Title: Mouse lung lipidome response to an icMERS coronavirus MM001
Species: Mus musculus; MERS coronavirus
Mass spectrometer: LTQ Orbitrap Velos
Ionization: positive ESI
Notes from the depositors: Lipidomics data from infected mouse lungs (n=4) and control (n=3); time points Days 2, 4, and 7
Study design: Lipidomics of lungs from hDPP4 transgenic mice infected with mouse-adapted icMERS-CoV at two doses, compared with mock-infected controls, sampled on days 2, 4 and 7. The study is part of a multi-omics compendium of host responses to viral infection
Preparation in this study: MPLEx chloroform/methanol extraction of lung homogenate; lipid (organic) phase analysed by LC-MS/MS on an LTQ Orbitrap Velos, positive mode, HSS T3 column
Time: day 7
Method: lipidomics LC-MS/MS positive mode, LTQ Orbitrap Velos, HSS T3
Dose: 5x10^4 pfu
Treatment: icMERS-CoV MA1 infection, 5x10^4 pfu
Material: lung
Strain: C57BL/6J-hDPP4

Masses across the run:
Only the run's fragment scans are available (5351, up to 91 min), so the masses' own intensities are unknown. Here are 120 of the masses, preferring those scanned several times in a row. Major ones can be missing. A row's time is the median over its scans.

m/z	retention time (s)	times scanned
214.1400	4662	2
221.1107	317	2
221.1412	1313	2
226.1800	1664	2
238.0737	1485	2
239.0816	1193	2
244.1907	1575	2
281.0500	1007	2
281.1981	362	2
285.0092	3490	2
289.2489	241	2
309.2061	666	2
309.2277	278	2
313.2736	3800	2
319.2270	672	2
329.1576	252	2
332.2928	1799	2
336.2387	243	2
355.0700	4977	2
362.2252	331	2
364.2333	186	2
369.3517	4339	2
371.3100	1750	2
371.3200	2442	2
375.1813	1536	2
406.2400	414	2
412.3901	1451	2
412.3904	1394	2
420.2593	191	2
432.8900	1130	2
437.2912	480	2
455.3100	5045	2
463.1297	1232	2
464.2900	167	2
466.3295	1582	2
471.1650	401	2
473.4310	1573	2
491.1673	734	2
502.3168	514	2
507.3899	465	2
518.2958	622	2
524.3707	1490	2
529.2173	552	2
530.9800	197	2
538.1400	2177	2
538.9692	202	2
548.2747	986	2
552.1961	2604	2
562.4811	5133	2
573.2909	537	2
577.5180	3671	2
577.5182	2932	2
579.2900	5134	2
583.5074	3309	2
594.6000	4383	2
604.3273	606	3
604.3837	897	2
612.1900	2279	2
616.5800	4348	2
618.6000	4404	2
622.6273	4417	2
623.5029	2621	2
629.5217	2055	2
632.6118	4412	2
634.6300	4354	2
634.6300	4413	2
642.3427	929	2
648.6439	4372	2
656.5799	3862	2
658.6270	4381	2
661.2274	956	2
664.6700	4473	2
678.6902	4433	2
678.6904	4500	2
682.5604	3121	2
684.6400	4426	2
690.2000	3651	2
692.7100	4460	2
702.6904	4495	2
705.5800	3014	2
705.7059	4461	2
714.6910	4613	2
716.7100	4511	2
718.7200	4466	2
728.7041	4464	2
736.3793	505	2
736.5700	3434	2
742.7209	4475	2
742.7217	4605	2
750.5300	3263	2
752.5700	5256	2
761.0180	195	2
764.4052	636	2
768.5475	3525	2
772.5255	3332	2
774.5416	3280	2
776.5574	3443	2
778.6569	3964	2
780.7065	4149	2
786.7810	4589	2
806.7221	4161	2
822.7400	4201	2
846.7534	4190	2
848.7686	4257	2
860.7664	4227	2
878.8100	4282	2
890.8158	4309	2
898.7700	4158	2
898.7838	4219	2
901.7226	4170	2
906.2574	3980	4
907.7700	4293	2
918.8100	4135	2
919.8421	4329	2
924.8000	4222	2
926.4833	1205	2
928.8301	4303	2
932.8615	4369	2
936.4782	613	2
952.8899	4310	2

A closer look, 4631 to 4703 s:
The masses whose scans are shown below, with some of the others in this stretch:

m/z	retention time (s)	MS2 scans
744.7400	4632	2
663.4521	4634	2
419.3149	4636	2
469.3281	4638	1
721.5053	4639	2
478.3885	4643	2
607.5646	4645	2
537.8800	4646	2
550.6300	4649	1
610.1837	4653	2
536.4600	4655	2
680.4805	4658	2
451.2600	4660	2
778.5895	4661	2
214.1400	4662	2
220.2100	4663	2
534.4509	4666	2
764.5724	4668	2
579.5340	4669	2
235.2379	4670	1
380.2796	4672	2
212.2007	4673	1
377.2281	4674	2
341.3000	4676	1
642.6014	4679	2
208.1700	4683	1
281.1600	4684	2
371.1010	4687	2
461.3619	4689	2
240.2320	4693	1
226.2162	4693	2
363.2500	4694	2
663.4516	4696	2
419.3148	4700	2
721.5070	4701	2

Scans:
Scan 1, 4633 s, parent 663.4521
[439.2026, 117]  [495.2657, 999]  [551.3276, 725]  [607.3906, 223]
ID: [M+H]+ of C42H63O4P, probably Tris(2,4-di-tert-butylphenyl)phosphate, CC(C)(C)c1ccc(OP(=O)(Oc2ccc(C(C)(C)C)cc2C(C)(C)C)Oc2ccc(C(C)(C)C)cc2C(C)(C)C)c(C(C)(C)C)c1. (p = 0.80). Likely class: Organic phosphoric acids and derivatives.
Structure candidates for C42H63O4P [M+H]+, most likely first:
- Tris(2,4-di-tert-butylphenyl)phosphate, CC(C)(C)c1ccc(OP(=O)(Oc2ccc(C(C)(C)C)cc2C(C)(C)C)Oc2ccc(C(C)(C)C)cc2C(C)(C)C)c(C(C)(C)C)c1, p=80%
- tris(3,5-ditert-butylphenyl) phosphate, CC(C)(C)c1cc(OP(=O)(Oc2cc(C(C)(C)C)cc(C(C)(C)C)c2)Oc2cc(C(C)(C)C)cc(C(C)(C)C)c2)cc(C(C)(C)C)c1, p=4%
- something else, p=16%
Fragment ions:
- 439.2026 C26H32O4P+
- 495.2657 C30H40O4P+
- 551.3276 C34H48O4P+
- 607.3906 C38H56O4P+

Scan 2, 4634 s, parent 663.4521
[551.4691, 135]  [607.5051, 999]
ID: Ion formula C42H64O4P+; adduct and structure open. A better scan would help confirm this. Much of the strong signal is not assigned to this ion.

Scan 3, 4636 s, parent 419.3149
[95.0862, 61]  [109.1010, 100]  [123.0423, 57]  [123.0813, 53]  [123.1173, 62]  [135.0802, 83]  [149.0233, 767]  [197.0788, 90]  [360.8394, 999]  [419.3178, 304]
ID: C26H43O4+; most likely C26H42O4 as [M+H]+. No structure assigned.

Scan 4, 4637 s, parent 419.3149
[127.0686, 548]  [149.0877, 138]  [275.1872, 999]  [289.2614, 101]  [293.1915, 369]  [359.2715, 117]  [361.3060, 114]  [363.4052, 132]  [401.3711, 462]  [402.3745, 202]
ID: Tentative composition C26H43O4+. A better scan would help confirm this. Much of the strong signal is not assigned to this ion.

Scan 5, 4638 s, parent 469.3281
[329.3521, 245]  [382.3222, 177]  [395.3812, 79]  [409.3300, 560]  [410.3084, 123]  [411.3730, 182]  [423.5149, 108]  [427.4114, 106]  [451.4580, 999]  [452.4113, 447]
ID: Tentative composition C28H46NaO4+. Another ion of the same compound would help confirm this.

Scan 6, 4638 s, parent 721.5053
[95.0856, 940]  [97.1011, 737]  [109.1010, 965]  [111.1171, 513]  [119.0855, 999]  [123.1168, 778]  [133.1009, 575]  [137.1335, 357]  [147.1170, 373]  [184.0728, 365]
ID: Small ions: 147.1170 C11H15+, 137.1335 C10H17+, 133.1009 C10H13+, 123.1168 C9H15+, 119.0855 C9H11+, 111.1171 C8H15+, 109.1010 C8H13+, 97.1011 C7H13+, 95.0856 C7H11+.

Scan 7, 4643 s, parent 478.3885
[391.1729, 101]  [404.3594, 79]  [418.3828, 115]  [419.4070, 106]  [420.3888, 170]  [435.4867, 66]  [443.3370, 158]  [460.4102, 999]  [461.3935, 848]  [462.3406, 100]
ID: Tentative composition C29H52NO4+.

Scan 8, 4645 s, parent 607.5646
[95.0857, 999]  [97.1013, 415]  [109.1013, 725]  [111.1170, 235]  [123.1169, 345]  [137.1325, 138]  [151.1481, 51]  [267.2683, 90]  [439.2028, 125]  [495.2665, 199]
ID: Ion formula C39H75O4+; adduct and structure open. (p = 1.00). Likely class: Glycerolipids.
Fragment ions:
- 95.0857 C7H11+
- 97.1013 C7H13+
- 109.1013 C8H13+
- 111.1170 C8H15+
- 123.1169 C9H15+
- 137.1325 C10H17+
- 151.1481 C11H19+
- 267.2683 C18H35O+

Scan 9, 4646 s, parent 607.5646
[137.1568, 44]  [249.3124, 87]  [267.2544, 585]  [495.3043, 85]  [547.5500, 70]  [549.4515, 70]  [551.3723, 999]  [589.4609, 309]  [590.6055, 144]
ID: Ion formula C39H75O4+; adduct and structure open. A better scan would help confirm this.

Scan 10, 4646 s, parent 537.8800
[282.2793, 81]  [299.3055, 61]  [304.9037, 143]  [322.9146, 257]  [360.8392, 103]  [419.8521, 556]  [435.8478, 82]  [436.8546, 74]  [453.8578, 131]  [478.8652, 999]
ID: Likely inorganic or metal-containing ion. (p = 0.80)

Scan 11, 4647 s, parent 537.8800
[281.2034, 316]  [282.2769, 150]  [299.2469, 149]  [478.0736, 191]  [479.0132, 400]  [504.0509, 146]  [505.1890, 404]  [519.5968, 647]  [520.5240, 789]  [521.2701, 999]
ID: Likely inorganic or metal-containing ion. A better scan would help confirm this. (p = 0.78)

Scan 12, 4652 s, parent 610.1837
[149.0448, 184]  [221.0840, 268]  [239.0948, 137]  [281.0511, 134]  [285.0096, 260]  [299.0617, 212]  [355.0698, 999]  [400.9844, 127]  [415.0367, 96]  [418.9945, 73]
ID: Unassigned.

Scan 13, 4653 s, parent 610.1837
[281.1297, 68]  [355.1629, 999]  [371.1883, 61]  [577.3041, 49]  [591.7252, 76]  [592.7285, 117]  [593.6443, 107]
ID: Likely siloxane background ion. A better scan would help confirm this. (p = 0.93)

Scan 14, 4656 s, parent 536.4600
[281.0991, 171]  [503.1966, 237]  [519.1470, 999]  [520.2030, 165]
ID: Likely siloxane background ion. A better scan would help confirm this. (p = 0.93)

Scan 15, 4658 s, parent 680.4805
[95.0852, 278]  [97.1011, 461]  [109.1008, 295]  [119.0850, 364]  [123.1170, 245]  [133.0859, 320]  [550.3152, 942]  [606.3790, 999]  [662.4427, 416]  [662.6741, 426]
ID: Small ions: 123.1170 C9H15+, 119.0850 C9H11+, 109.1008 C8H13+, 97.1011 C7H13+, 95.0852 C7H11+.

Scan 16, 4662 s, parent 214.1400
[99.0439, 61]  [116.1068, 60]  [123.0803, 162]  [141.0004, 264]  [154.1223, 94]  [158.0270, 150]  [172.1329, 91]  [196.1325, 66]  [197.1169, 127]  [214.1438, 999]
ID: No confident match or formula.

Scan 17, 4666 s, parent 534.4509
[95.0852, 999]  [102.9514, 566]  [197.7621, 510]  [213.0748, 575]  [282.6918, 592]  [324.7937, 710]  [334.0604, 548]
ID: Tentative composition C33H60NO4+.

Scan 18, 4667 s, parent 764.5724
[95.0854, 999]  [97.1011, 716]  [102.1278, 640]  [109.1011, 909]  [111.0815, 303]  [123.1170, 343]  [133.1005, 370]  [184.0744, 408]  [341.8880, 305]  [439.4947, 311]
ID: Small ions: 133.1005 C10H13+, 123.1170 C9H15+, 111.0815 C7H11O+, 109.1011 C8H13+, 102.1278 C6H16N+, 97.1011 C7H13+, 95.0854 C7H11+.

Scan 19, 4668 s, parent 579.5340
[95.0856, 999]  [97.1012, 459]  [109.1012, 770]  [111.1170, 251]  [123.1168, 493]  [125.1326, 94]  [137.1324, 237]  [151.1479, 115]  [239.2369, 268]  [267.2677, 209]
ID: Tentative formulas, best first: C37H71O4+ 0.81. Assuming C37H71O4+: assigned ions: 267.2677 C18H35O+, 239.2369 C16H31O+, 151.1479 C11H19+, 137.1324 C10H17+, 125.1326 C9H17+, 123.1168 C9H15+, 111.1170 C8H15+, 109.1012 C8H13+, 97.1012 C7H13+, 95.0856 C7H11+. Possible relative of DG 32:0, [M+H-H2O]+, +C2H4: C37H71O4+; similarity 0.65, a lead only.

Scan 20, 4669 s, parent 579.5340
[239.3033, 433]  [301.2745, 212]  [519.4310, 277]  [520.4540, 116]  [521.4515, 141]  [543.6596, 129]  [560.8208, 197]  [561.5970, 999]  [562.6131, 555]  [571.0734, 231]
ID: Ion formula C37H71O4+; adduct and structure open. A better scan would help confirm this.

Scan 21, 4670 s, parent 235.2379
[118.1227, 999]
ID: Tentative composition C12H31N2O2+. (p = 0.81).
Fragment ions:
- 118.1227 C6H16NO+

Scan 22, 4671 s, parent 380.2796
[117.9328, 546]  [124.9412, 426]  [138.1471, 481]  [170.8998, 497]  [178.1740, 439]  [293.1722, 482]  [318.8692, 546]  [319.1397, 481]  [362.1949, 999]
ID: Tentative composition C22H38NO4+.

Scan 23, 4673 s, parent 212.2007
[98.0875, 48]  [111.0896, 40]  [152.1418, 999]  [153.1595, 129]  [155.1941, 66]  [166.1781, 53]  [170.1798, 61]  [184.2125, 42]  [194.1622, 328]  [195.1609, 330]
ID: Tentative composition C13H26NO+. Much of the strong signal is not assigned to this ion.

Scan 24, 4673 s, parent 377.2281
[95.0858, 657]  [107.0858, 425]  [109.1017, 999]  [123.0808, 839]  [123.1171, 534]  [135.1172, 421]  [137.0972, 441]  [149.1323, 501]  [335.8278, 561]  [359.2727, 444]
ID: Small ions: 149.1323 C11H17+, 135.1172 C10H15+, 123.1171 C9H15+, 123.0808 C8H11O+, 109.1017 C8H13+, 107.0858 C8H11+, 95.0858 C7H11+. Tentative formulas, best first: C17H33N2O7+ 0.14.

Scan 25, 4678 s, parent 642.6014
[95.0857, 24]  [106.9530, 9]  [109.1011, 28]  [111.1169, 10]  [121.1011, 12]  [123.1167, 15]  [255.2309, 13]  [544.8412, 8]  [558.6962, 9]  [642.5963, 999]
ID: Small ions: 123.1167 C9H15+, 121.1011 C9H13+, 111.1169 C8H15+, 109.1011 C8H13+, 95.0857 C7H11+. Tentative formulas, best first: C39H80NO5+ 0.48.

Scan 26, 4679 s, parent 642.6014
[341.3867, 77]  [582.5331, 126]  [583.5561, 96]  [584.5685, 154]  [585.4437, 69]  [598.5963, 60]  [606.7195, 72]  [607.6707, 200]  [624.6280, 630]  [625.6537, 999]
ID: Tentative composition C39H80NO5+.

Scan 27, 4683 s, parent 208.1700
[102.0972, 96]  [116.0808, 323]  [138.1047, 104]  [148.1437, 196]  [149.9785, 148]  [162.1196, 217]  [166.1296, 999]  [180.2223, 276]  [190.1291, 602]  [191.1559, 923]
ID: Unknown.

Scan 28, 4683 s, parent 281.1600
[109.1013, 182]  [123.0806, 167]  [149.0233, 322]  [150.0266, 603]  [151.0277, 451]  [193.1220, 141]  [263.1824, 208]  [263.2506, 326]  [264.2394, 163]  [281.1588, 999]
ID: No annotation.

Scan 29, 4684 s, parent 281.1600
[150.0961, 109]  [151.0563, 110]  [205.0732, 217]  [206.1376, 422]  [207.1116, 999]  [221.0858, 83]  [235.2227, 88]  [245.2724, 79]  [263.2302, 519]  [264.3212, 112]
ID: Tentative composition C13H21N4O3+. (p = 0.68).
Fragment ions:
- 205.0732 C11H11NO3+•
- 207.1116 C11H15N2O2+

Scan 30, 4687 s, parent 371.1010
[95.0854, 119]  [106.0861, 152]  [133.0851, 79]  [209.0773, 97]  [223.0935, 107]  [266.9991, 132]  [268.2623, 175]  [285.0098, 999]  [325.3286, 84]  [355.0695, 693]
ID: Likely siloxane background ion. (p = 0.95)

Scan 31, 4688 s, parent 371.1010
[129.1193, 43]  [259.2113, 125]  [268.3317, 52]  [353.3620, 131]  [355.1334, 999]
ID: Likely siloxane background ion. A better scan would help confirm this. (p = 0.93)

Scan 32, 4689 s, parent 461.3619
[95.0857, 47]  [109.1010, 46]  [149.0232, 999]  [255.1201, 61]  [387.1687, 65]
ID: C29H49O4+; most likely C29H48O4 as [M+H]+. No structure assigned. (p = 0.89). Likely class: Benzene and substituted derivatives.
Structure candidates for C29H48O4 [M+H]+, most likely first:
- 1-O-decyl 2-O-undecyl benzene-1,2-dicarboxylate, CCCCCCCCCCCOC(=O)c1ccccc1C(=O)OCCCCCCCCCC, p=16%
- 2-henicosoxycarbonylbenzoic acid, CCCCCCCCCCCCCCCCCCCCCOC(=O)c1ccccc1C(=O)O, p=10%
- 2-O-heptan-2-yl 1-O-tetradecyl benzene-1,2-dicarboxylate, CCCCCCCCCCCCCCOC(=O)c1ccccc1C(=O)OC(C)CCCCC, p=3%
- something else, p=71%
Fragment ions:
- 95.0857 C7H11+
- 109.1010 C8H13+
- 149.0232 C8H5O3+

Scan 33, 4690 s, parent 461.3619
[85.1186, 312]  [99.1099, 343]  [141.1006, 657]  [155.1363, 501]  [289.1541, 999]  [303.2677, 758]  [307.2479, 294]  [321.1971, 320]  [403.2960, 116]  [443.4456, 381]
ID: Ion formula C29H49O4+; adduct and structure open. A better scan would help confirm this. Much of the strong signal is not assigned to this ion.

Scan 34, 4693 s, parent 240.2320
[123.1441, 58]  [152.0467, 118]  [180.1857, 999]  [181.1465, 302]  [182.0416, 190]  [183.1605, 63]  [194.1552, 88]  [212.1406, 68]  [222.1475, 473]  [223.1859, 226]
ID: Tentative composition C15H30NO+.

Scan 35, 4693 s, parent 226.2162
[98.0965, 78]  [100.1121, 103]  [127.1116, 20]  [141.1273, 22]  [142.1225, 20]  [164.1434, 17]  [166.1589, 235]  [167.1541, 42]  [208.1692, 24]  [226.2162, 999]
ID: C14H28NO+; most likely C14H27NO as [M+H]+. No structure assigned. (p = 0.86).
Fragment ions:
- 98.0965 C6H12N+
- 100.1121 C6H14N+
- 127.1116 C8H15O+
- 141.1273 C9H17O+
- 142.1225 C8H16NO+
- 164.1434 C11H18N+
- 166.1589 C11H20N+
- 226.2162 precursor

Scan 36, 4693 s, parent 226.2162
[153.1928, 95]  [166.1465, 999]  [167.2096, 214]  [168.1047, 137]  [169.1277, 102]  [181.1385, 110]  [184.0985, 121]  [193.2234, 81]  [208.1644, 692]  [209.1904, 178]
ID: Tentative composition C14H28NO+. Much of the strong signal is not assigned to this ion.

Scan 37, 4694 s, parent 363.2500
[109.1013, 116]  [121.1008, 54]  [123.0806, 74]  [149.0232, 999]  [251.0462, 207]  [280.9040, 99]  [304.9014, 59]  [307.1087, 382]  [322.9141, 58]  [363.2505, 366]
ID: Small ions: 121.1008 C9H13+, 109.1013 C8H13+.

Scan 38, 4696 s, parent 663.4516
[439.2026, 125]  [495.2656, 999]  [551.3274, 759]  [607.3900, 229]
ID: [M+H]+ of C42H63O4P, probably Tris(2,4-di-tert-butylphenyl)phosphate, CC(C)(C)c1ccc(OP(=O)(Oc2ccc(C(C)(C)C)cc2C(C)(C)C)Oc2ccc(C(C)(C)C)cc2C(C)(C)C)c(C(C)(C)C)c1. (p = 0.80). Likely class: Organic phosphoric acids and derivatives.
Structure candidates for C42H63O4P [M+H]+, most likely first:
- Tris(2,4-di-tert-butylphenyl)phosphate, CC(C)(C)c1ccc(OP(=O)(Oc2ccc(C(C)(C)C)cc2C(C)(C)C)Oc2ccc(C(C)(C)C)cc2C(C)(C)C)c(C(C)(C)C)c1, p=80%
- tris(3,5-ditert-butylphenyl) phosphate, CC(C)(C)c1cc(OP(=O)(Oc2cc(C(C)(C)C)cc(C(C)(C)C)c2)Oc2cc(C(C)(C)C)cc(C(C)(C)C)c2)cc(C(C)(C)C)c1, p=4%
- something else, p=16%
Fragment ions:
- 439.2026 C26H32O4P+
- 495.2656 C30H40O4P+
- 551.3274 C34H48O4P+
- 607.3900 C38H56O4P+

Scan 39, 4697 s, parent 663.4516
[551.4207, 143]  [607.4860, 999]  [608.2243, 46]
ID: Ion formula C42H64O4P+; adduct and structure open. A better scan would help confirm this. Much of the strong signal is not assigned to this ion.

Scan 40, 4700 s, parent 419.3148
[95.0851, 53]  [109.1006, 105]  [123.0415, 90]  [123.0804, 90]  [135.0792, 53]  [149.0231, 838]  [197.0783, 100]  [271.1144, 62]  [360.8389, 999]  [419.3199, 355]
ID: C26H43O4+; most likely C26H42O4 as [M+H]+. No structure assigned.

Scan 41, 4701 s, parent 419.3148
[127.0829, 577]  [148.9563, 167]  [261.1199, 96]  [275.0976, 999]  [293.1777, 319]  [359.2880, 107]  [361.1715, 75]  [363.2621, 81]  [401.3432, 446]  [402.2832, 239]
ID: Tentative composition C26H43O4+. A better scan would help confirm this. Much of the strong signal is not assigned to this ion.

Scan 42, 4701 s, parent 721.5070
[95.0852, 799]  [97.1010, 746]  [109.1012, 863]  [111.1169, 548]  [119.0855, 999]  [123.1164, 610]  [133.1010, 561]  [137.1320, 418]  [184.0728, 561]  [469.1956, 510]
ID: Small ions: 137.1320 C10H17+, 133.1010 C10H13+, 123.1164 C9H15+, 119.0855 C9H11+, 111.1169 C8H15+, 109.1012 C8H13+, 97.1010 C7H13+, 95.0852 C7H11+.

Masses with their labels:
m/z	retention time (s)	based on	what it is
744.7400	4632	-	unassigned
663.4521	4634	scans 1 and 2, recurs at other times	likely Tris(2,4-di-tert-butylphenyl)phosphate, C42H63O4P [M+H]+, usually a lab contaminant (perhaps background, or a peak's tail)
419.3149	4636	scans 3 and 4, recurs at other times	probably C26H42O4 [M+H]+ (perhaps background, or a peak's tail)
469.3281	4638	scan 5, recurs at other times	tentatively C28H46NaO4+ (perhaps background, or a peak's tail)
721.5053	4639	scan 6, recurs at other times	unassigned (perhaps background, or a peak's tail)
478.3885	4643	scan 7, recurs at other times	tentatively C29H52NO4+ (perhaps background, or a peak's tail)
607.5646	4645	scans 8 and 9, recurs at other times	C39H75O4+ (perhaps background, or a peak's tail)
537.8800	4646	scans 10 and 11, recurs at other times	probably an inorganic or metal-containing ion (perhaps background, or a peak's tail)
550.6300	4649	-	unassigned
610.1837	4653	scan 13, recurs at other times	probably a siloxane background ion (perhaps background, or a peak's tail)
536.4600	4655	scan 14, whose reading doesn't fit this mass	unassigned
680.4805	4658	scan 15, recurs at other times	unassigned (perhaps background, or a peak's tail)
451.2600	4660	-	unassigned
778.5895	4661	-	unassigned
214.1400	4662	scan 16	unassigned
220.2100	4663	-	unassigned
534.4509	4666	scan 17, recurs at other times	tentatively C33H60NO4+ (perhaps background, or a peak's tail)
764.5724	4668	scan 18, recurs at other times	unassigned (perhaps background, or a peak's tail)
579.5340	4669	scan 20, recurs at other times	probably C37H71O4+ (perhaps background, or a peak's tail)
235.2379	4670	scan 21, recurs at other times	tentatively C12H31N2O2+ (perhaps background, or a peak's tail)
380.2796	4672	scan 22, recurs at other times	tentatively C22H38NO4+ (perhaps background, or a peak's tail)
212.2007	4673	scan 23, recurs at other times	tentatively C13H26NO+ (the spectrum may be mixed) (perhaps background, or a peak's tail)
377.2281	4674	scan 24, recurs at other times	unassigned (perhaps background, or a peak's tail)
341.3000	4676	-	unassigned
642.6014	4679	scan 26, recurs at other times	tentatively C39H80NO5+ (perhaps background, or a peak's tail)
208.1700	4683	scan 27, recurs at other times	unassigned (perhaps background, or a peak's tail)
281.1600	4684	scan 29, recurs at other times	tentatively C13H21N4O3+ (perhaps background, or a peak's tail)
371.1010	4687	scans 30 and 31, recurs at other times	probably a siloxane background ion (perhaps background, or a peak's tail)
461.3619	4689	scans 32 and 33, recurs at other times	probably C29H48O4 [M+H]+ (perhaps background, or a peak's tail)
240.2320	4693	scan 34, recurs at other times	tentatively C15H30NO+ (perhaps background, or a peak's tail)
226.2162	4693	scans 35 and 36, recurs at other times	probably C14H27NO [M+H]+ (perhaps background, or a peak's tail)
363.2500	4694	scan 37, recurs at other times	unassigned (perhaps background, or a peak's tail)
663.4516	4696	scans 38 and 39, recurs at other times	likely Tris(2,4-di-tert-butylphenyl)phosphate, C42H63O4P [M+H]+, usually a lab contaminant (perhaps background, or a peak's tail)
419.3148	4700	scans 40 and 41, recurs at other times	probably C26H42O4 [M+H]+ (perhaps background, or a peak's tail)
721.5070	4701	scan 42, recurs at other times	unassigned (perhaps background, or a peak's tail)